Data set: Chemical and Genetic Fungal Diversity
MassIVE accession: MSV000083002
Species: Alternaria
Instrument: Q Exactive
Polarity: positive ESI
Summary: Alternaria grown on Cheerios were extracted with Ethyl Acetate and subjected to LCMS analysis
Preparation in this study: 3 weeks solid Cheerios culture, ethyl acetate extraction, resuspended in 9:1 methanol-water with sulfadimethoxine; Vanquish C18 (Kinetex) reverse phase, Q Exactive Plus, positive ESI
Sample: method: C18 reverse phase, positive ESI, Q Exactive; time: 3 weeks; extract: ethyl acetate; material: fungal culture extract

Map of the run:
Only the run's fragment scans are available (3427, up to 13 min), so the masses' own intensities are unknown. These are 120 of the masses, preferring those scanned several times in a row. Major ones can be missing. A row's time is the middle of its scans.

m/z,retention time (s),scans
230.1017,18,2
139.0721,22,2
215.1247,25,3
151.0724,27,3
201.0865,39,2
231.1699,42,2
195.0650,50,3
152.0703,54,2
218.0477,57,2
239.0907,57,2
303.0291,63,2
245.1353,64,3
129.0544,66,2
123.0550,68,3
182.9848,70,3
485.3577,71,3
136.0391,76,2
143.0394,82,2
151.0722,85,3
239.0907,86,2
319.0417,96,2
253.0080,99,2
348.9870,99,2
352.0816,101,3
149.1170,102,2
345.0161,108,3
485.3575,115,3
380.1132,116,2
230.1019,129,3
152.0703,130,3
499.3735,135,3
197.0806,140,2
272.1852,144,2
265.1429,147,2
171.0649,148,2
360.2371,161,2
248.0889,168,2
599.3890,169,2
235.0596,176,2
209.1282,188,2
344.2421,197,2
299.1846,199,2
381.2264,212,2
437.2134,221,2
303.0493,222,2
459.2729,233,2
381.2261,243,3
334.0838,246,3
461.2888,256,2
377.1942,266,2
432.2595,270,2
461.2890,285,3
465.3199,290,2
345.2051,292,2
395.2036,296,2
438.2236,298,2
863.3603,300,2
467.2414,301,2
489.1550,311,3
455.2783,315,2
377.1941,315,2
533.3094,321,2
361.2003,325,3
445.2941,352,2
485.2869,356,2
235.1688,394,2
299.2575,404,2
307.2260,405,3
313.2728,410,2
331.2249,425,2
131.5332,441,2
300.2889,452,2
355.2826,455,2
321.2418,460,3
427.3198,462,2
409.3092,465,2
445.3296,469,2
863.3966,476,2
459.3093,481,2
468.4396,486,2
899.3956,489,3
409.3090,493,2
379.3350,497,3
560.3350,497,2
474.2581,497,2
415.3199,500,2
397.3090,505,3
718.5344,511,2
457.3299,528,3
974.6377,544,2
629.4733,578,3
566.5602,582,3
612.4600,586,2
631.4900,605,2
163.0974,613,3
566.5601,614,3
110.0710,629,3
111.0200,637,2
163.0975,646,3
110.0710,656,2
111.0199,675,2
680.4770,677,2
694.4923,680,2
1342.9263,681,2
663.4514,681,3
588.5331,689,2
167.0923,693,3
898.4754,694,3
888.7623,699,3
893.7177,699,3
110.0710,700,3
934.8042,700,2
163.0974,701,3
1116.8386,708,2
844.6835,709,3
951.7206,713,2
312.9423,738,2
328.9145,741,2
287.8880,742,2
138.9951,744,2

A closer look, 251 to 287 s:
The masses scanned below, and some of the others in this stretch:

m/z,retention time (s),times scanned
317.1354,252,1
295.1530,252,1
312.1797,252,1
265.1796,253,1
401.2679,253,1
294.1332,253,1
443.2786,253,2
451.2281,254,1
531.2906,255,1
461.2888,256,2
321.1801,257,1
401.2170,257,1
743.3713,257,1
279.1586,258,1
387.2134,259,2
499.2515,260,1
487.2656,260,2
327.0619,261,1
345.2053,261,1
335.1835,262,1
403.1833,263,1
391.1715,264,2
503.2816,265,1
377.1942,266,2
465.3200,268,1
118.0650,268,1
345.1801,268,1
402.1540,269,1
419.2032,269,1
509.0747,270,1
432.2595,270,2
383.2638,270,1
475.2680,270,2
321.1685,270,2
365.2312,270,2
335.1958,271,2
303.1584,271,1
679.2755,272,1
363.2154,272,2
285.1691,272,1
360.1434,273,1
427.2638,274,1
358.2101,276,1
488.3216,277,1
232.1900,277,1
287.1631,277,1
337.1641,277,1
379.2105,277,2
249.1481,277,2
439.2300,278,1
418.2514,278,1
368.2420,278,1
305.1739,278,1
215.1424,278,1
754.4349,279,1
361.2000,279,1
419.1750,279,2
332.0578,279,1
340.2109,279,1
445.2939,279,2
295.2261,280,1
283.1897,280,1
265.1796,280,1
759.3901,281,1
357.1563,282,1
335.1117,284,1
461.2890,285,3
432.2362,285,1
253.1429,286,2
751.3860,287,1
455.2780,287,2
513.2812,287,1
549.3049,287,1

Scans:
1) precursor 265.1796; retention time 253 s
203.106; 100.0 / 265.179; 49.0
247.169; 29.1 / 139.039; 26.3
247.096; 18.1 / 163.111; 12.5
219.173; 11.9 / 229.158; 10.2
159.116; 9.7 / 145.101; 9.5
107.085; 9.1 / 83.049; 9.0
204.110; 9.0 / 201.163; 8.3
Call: Composition C16H25O3+; not identified further.
Peaks:
  265.179 = precursor
  247.169 = C16H23O2+
  229.158 = C16H21O+
  219.173 = C15H23O+
  203.106 = C13H15O2+
  201.163 = C15H21+
  163.111 = C11H15O+
  159.116 = C12H15+
  145.101 = C11H13+
  139.039 = C7H7O3+
  107.085 = C8H11+
  83.049 = C5H7O+

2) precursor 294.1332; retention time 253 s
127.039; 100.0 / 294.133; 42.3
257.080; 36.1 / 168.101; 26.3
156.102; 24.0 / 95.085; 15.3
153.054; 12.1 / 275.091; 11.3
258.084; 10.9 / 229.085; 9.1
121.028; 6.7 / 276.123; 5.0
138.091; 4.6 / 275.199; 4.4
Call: Ion C15H20NO5+, likely [M+H]+ of C15H19NO5; structure open.
Peaks:
  294.133 = precursor
  276.123 = C15H18NO4+
  229.085 = C14H13O3+
  168.101 = C9H14NO2+
  156.102 = C8H14NO2+
  153.054 = C8H9O3+
  138.091 = C8H12NO+
  127.039 = C6H7O3+
  121.028 = C7H5O2+
  95.085 = C7H11+

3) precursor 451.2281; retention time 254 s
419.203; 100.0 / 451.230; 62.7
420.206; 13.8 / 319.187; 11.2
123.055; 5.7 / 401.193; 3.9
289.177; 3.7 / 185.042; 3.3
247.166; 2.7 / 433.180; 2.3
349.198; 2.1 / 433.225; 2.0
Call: Ion C22H36NaO8+, likely [M+Na]+ of C22H36O8; structure open.
Peaks:
  451.230 = precursor
  419.203 = C21H32NaO7+
  319.187 = C17H28NaO4+

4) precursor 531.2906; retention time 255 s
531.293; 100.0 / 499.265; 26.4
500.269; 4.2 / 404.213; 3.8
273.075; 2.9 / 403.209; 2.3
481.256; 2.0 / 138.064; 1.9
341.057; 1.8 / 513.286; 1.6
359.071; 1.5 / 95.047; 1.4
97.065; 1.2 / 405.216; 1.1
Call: Ion C28H44NaO8+, likely [M+Na]+ of C28H44O8; structure open. Class: Steroids and steroid derivatives.
Peaks:
  531.293 = precursor
  499.265 = C27H40NaO7+
  403.209 = C21H32NaO6+
  273.075 = C15H13O5+
  97.065 = C6H9O+
  95.047 = C4H8NaO+

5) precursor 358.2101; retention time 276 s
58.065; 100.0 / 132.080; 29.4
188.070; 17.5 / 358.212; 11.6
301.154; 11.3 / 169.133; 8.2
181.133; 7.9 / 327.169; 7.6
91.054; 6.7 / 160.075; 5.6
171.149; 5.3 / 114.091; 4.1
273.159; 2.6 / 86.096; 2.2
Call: Ion formula probably C20H28N3O3+.
Peaks:
  358.212 = precursor
  327.169 = C19H23N2O3+
  301.154 = C17H21N2O3+
  188.070 = C11H10NO2+
  181.133 = C10H17N2O+
  171.149 = C9H19N2O+
  169.133 = C9H17N2O+
  160.075 = C10H10NO+
  132.080 = C9H10N+
  114.091 = C6H12NO+
  91.054 = C7H7+
  58.065 = C3H8N+

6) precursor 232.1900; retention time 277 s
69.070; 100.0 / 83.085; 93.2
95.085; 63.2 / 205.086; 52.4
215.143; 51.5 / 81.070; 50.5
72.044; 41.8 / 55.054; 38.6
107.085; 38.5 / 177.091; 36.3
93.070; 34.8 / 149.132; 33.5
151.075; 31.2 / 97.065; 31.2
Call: Ion C12H26NO3+, likely [M+H]+ of C12H25NO3; structure open.
Peaks:
  149.132 = C11H17+
  107.085 = C8H11+
  97.065 = C6H9O+
  95.085 = C7H11+
  93.070 = C7H9+
  83.085 = C6H11+
  81.070 = C6H9+
  72.044 = C3H6NO+
  69.070 = C5H9+
  55.054 = C4H7+

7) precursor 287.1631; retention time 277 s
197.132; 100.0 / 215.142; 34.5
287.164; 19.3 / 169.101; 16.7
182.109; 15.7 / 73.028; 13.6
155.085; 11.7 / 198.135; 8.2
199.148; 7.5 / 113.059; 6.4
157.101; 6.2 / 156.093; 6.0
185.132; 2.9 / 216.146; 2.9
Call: Composition C18H23O3+; not identified further.
Peaks:
  287.164 = precursor
  215.142 = C15H19O+
  199.148 = C15H19+
  197.132 = C15H17+
  182.109 = C14H14+•
  169.101 = C13H13+
  157.101 = C12H13+
  155.085 = C12H11+
  113.059 = C6H9O2+
  73.028 = C3H5O2+

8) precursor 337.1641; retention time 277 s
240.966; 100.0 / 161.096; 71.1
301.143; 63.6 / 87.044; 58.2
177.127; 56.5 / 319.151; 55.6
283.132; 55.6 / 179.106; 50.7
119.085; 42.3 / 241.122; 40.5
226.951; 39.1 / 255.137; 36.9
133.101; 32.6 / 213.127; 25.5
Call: Ion C18H25O6+, likely [M+H]+ of C18H24O6; structure open.
Peaks:
  301.143 = C18H21O4+
  283.132 = C18H19O3+
  255.137 = C17H19O2+
  241.122 = C16H17O2+
  213.127 = C15H17O+
  179.106 = C11H15O2+
  177.127 = C12H17O+
  161.096 = C11H13O+
  133.101 = C10H13+
  119.085 = C9H11+
  87.044 = C4H7O2+
Ranked candidates for C18H24O6 [M+H]+:
  Dihydrotetrodecamycin, CC1OC(=O)C2=C1OC1C(O)C3(O)CCCCC3C(C)(C2=O)C1C 5%
  CC(CCC(=O)O)C1=CCC2(C)OC3=C(CC12)C(=O)C(O)CC3O (in silico) 3%
  not listed 92%

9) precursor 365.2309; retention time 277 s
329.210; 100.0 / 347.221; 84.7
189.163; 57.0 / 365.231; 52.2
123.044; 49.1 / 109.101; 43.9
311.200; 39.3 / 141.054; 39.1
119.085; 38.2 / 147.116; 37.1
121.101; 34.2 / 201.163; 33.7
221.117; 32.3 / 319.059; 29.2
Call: Composition C21H33O5+; not identified further.
Peaks:
  365.231 = precursor
  347.221 = C21H31O4+
  329.210 = C21H29O3+
  311.200 = C21H27O2+
  221.117 = C13H17O3+
  201.163 = C15H21+
  189.163 = C14H21+
  147.116 = C11H15+
  141.054 = C7H9O3+
  123.044 = C7H7O2+
  119.085 = C9H11+
  109.101 = C8H13+

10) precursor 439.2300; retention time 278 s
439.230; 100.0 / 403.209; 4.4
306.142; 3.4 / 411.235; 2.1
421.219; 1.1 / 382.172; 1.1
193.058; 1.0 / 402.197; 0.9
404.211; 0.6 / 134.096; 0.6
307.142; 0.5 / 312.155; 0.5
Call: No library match. Candidate ion formulas, none certain: C22H32N4NaO4+ 0.16. Mass differences fit H2O to 421.219, CO to 411.235, 2 H2O to 403.209. Small ions: 134.096 C9H12N+.

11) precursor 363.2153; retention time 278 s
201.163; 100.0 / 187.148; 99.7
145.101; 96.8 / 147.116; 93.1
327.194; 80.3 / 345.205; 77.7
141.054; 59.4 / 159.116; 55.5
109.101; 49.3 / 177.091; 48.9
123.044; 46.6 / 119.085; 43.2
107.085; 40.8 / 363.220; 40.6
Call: Composition C21H31O5+; not identified further.
Peaks:
  363.220 = precursor
  345.205 = C21H29O4+
  327.194 = C21H27O3+
  201.163 = C15H21+
  187.148 = C14H19+
  177.091 = C11H13O2+
  159.116 = C12H15+
  147.116 = C11H15+
  145.101 = C11H13+
  141.054 = C7H9O3+
  123.044 = C7H7O2+
  119.085 = C9H11+
  109.101 = C8H13+
  107.085 = C8H11+

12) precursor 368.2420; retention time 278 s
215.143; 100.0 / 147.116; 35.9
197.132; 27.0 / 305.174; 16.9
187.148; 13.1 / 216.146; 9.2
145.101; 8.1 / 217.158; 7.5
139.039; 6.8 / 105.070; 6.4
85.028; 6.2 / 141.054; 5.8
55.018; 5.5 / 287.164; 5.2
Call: Ion C20H34NO5+, likely [M+NH4]+ of C20H30O5; structure open. Some main peaks are unassigned, so the spectrum may be mixed.

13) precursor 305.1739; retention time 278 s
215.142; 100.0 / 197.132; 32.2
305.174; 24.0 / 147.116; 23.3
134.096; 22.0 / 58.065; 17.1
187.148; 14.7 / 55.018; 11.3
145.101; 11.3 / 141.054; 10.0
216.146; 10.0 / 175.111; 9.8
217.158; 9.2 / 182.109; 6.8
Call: Composition C18H25O4+; not identified further.
Peaks:
  305.174 = precursor
  217.158 = C15H21O+
  215.142 = C15H19O+
  197.132 = C15H17+
  187.148 = C14H19+
  175.111 = C12H15O+
  147.116 = C11H15+
  145.101 = C11H13+
  141.054 = C7H9O3+
  55.018 = C3H3O+

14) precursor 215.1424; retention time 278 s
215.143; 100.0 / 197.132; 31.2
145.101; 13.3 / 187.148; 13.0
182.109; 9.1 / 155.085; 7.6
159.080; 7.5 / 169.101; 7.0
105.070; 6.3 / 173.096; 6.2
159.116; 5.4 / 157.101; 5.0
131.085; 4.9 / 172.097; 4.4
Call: Composition C15H19O+; not identified further. Class: Prenol lipids.
Peaks:
  215.143 = precursor
  197.132 = C15H17+
  187.148 = C14H19+
  182.109 = C14H14+•
  173.096 = C12H13O+
  169.101 = C13H13+
  159.116 = C12H15+
  159.080 = C11H11O+
  157.101 = C12H13+
  155.085 = C12H11+
  145.101 = C11H13+
  131.085 = C10H11+
  105.070 = C8H9+

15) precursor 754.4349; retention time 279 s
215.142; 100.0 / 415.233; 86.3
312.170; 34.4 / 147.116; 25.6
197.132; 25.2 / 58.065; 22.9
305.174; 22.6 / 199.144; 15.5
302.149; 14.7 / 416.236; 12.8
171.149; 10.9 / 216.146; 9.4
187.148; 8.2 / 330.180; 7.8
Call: Ion formula probably C39H64NO13+. This ion alone may not settle the call.
Peaks:
  415.233 = C21H35O8+
  305.174 = C18H25O4+
  215.142 = C15H19O+
  197.132 = C15H17+
  187.148 = C14H19+
  147.116 = C11H15+

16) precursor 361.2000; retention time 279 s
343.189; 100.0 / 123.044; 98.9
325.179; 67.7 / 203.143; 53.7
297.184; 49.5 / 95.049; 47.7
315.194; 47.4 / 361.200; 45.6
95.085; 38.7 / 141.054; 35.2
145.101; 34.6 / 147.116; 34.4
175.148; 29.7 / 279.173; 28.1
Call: Composition C21H29O5+; not identified further. Class: Prenol lipids.
Peaks:
  361.200 = precursor
  343.189 = C21H27O4+
  325.179 = C21H25O3+
  315.194 = C20H27O3+
  297.184 = C20H25O2+
  279.173 = C20H23O+
  203.143 = C14H19O+
  175.148 = C13H19+
  147.116 = C11H15+
  145.101 = C11H13+
  141.054 = C7H9O3+
  123.044 = C7H7O2+
  95.085 = C7H11+
  95.049 = C6H7O+

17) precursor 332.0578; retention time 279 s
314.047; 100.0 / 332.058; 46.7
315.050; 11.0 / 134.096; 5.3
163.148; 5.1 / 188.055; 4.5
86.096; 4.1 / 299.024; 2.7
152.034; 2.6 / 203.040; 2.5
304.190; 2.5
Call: Ion formula probably C16H14NO5S+.
Peaks:
  332.058 = precursor
  314.047 = C16H12NO4S+
Ranked candidates for C16H13NO5S [M+H]+:
  Altenusinoide B, COc1cc(O)c(C(=O)O)c(-c2cc(O)c3ncsc3c2C)c1 16%
  Altenusinoide A, COc1cc(O)c(C(=O)O)c(-c2c(C)cc(O)c3ncsc23)c1 10%
  not listed 74%

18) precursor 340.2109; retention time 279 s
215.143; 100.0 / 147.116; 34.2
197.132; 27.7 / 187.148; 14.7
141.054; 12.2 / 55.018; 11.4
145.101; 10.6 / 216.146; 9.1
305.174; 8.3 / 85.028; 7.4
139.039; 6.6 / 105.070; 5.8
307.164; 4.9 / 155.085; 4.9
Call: Ion C18H30NO5+, likely [M+NH4]+ of C18H26O5; structure open.
Peaks:
  305.174 = C18H25O4+
  215.143 = C15H19O+
  197.132 = C15H17+
  187.148 = C14H19+
  155.085 = C12H11+
  147.116 = C11H15+
  145.101 = C11H13+
  141.054 = C7H9O3+
  139.039 = C7H7O3+
  105.070 = C8H9+
  85.028 = C4H5O2+
  55.018 = C3H3O+

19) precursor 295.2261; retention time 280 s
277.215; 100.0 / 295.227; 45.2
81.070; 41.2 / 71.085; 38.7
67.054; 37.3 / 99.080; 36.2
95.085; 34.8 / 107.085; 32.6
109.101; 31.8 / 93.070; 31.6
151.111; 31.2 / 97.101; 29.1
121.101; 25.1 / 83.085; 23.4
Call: Composition C18H31O3+; not identified further.
Peaks:
  295.227 = precursor
  277.215 = C18H29O2+
  151.111 = C10H15O+
  109.101 = C8H13+
  107.085 = C8H11+
  99.080 = C6H11O+
  97.101 = C7H13+
  95.085 = C7H11+
  93.070 = C7H9+
  83.085 = C6H11+
  81.070 = C6H9+
  71.085 = C5H11+
  67.054 = C5H7+

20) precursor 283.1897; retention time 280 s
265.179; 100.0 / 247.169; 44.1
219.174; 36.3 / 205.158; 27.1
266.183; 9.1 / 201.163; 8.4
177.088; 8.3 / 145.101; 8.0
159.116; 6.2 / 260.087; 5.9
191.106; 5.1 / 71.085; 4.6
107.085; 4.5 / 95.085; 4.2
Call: Ion C16H27O4+, likely [M+H]+ of C16H26O4; structure open.
Peaks:
  265.179 = C16H25O3+
  247.169 = C16H23O2+
  219.174 = C15H23O+
  205.158 = C14H21O+
  201.163 = C15H21+
  145.101 = C11H13+
  107.085 = C8H11+
  95.085 = C7H11+
  71.085 = C5H11+

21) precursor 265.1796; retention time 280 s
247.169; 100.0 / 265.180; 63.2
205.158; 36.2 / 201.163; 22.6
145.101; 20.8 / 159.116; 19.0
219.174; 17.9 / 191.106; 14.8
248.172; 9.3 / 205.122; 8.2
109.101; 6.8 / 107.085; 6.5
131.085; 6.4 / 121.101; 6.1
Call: Elutes with scan 20, and the two masses fit one molecule, C16H26O4, as [M+H]+ there and [M+H-H2O]+ here. That would make the ion C16H25O3+.
Peaks:
  265.180 = precursor
  247.169 = C16H23O2+
  219.174 = C15H23O+
  205.158 = C14H21O+
  205.122 = C13H17O2+
  201.163 = C15H21+
  191.106 = C12H15O2+
  159.116 = C12H15+
  145.101 = C11H13+
  131.085 = C10H11+
  109.101 = C8H13+
  107.085 = C8H11+

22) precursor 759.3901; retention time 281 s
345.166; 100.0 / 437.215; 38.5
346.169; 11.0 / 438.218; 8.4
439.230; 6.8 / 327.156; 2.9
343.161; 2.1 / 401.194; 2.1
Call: Ion formula probably C39H60NaO13+. This ion alone may not settle the call.
Peaks:
  439.230 = C21H36NaO8+
  345.166 = C18H26NaO5+

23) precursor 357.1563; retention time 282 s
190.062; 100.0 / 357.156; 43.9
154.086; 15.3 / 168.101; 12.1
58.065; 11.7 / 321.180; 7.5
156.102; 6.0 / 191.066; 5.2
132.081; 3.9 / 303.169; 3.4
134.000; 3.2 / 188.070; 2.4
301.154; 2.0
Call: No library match. Candidate ion formulas, none certain: C16H26N2O5P+ 0.23. Small ions: 156.102 C8H14NO2+, 154.086 C8H12NO2+, 58.065 C3H8N+.

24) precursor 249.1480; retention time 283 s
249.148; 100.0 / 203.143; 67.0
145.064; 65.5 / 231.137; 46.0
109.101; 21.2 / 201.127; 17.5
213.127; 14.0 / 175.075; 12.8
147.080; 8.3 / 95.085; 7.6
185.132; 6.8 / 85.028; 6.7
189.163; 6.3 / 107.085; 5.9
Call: Ion C15H21O3+, likely [M+H]+ of C15H20O3; structure open.
Peaks:
  249.148 = precursor
  231.137 = C15H19O2+
  213.127 = C15H17O+
  203.143 = C14H19O+
  201.127 = C14H17O+
  185.132 = C14H17+
  175.075 = C11H11O2+
  147.080 = C10H11O+
  145.064 = C10H9O+
  109.101 = C8H13+
  107.085 = C8H11+
  95.085 = C7H11+
  85.028 = C4H5O2+

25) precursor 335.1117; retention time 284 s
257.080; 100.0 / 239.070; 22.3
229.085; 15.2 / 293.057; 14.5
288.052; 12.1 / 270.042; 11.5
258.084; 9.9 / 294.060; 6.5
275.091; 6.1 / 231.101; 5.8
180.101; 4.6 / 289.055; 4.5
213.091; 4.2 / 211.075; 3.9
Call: Ion C17H19O7+, likely [M+H]+ of C17H18O7; structure open.
Peaks:
  275.091 = C15H15O5+
  257.080 = C15H13O4+
  239.070 = C15H11O3+
  231.101 = C14H15O3+
  229.085 = C14H13O3+
  213.091 = C14H13O2+

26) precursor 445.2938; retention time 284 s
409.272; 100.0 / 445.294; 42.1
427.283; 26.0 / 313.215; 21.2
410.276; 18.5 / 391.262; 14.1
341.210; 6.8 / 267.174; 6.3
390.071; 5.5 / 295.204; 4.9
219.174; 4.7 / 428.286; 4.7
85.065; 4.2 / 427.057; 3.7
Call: Composition C27H41O5+; not identified further.
Peaks:
  445.294 = precursor
  427.283 = C27H39O4+
  409.272 = C27H37O3+
  391.262 = C27H35O2+
  341.210 = C22H29O3+
  313.215 = C21H29O2+
  295.204 = C21H27O+
  267.174 = C19H23O+
  219.174 = C15H23O+
  85.065 = C5H9O+

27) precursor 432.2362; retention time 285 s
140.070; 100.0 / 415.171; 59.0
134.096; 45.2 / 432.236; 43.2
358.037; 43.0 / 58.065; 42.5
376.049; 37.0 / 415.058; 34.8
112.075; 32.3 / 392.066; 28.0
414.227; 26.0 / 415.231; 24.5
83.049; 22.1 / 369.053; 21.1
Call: Ion formula probably C24H34NO6+. A better scan would help confirm this.
Peaks:
  432.236 = precursor
  414.227 = C24H32NO5+
  140.070 = C7H10NO2+
  134.096 = C9H12N+
  112.075 = C6H10NO+
  83.049 = C5H7O+
  58.065 = C3H8N+

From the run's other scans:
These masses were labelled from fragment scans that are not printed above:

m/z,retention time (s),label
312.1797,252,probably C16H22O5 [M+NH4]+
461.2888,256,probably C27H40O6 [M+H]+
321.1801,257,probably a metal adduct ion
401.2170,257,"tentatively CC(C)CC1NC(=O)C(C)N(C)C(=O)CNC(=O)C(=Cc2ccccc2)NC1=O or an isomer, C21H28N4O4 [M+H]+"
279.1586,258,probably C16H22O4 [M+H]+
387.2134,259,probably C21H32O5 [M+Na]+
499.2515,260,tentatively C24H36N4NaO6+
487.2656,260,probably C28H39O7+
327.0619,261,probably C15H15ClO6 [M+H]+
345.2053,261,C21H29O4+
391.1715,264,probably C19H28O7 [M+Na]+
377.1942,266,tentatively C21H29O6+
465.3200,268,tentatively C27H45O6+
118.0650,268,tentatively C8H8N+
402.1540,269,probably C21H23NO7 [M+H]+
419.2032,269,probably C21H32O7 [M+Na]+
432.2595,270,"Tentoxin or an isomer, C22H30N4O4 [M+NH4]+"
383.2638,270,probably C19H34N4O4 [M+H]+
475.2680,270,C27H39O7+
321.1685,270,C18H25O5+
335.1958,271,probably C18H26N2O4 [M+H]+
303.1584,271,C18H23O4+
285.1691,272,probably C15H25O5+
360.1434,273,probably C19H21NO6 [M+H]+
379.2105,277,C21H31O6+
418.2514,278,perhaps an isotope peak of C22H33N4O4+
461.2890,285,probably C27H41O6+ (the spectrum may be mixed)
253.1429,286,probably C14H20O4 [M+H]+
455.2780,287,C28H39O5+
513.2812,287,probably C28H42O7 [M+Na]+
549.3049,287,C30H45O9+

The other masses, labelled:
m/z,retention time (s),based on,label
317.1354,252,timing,probably [M+Na]+ of the molecule that gives 312.1797 (C16H22O5)
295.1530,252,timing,probably [M+H]+ of the molecule that gives 312.1797 (C16H22O5)
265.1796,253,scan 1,C16H25O3+
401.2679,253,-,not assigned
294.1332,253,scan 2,probably C15H19NO5 [M+H]+
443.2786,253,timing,probably [M+H-H2O]+ of the molecule that gives 461.2888 (C27H40O6)
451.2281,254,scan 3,probably C22H36O8 [M+Na]+
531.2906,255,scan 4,probably C28H44O8 [M+Na]+
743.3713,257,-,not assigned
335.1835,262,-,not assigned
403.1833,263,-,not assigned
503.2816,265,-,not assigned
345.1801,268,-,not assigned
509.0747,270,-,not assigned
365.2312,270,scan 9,C21H33O5+
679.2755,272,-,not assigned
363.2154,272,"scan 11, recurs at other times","C21H31O5+ (perhaps background, or a peak's tail)"
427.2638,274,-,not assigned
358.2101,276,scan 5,tentatively C20H28N3O3+
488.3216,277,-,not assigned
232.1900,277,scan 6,probably C12H25NO3 [M+H]+
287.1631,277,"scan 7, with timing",probably [M+H-2H2O]+ of the molecule that gives 340.2109 (C18H26O5)
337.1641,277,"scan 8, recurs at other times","probably C18H24O6 [M+H]+ (perhaps background, or a peak's tail)"
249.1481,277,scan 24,probably C15H20O3 [M+H]+
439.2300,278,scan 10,not assigned
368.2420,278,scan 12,probably C20H30O5 [M+NH4]+ (the spectrum may be mixed)
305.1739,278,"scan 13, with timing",probably [M+H-H2O]+ of the molecule that gives 340.2109 (C18H26O5)
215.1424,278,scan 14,C15H19O+
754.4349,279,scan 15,tentatively C39H64NO13+
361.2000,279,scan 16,C21H29O5+
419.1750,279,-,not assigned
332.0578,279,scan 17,tentatively C16H14NO5S+
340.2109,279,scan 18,probably C18H26O5 [M+NH4]+
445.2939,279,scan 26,C27H41O5+
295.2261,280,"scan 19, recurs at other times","C18H31O3+ (perhaps background, or a peak's tail)"
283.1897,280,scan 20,probably C16H26O4 [M+H]+
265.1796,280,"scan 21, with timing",probably [M+H-H2O]+ of the molecule that gives 283.1897 (C16H26O4)
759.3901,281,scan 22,tentatively C39H60NaO13+
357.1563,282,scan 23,not assigned
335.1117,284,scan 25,probably C17H18O7 [M+H]+
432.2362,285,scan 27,tentatively C24H34NO6+
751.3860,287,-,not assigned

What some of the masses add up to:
- At 252 s, 3 masses probably come from one molecule, C16H22O5: 312.1797 [M+NH4]+, 295.1530 [M+H]+ and 317.1354 [M+Na]+.
- At 256 s, 2 masses probably come from one molecule, C27H40O6: 461.2888 [M+H]+ and 443.2786 [M+H-H2O]+.
- At 279 s, 3 masses probably come from one molecule, C18H26O5: 340.2109 [M+NH4]+, 305.1739 [M+H-H2O]+ and 287.1631 [M+H-2H2O]+.
- At 280 s, 2 masses probably come from one molecule, C16H26O4: 283.1897 [M+H]+ and 265.1796 [M+H-H2O]+.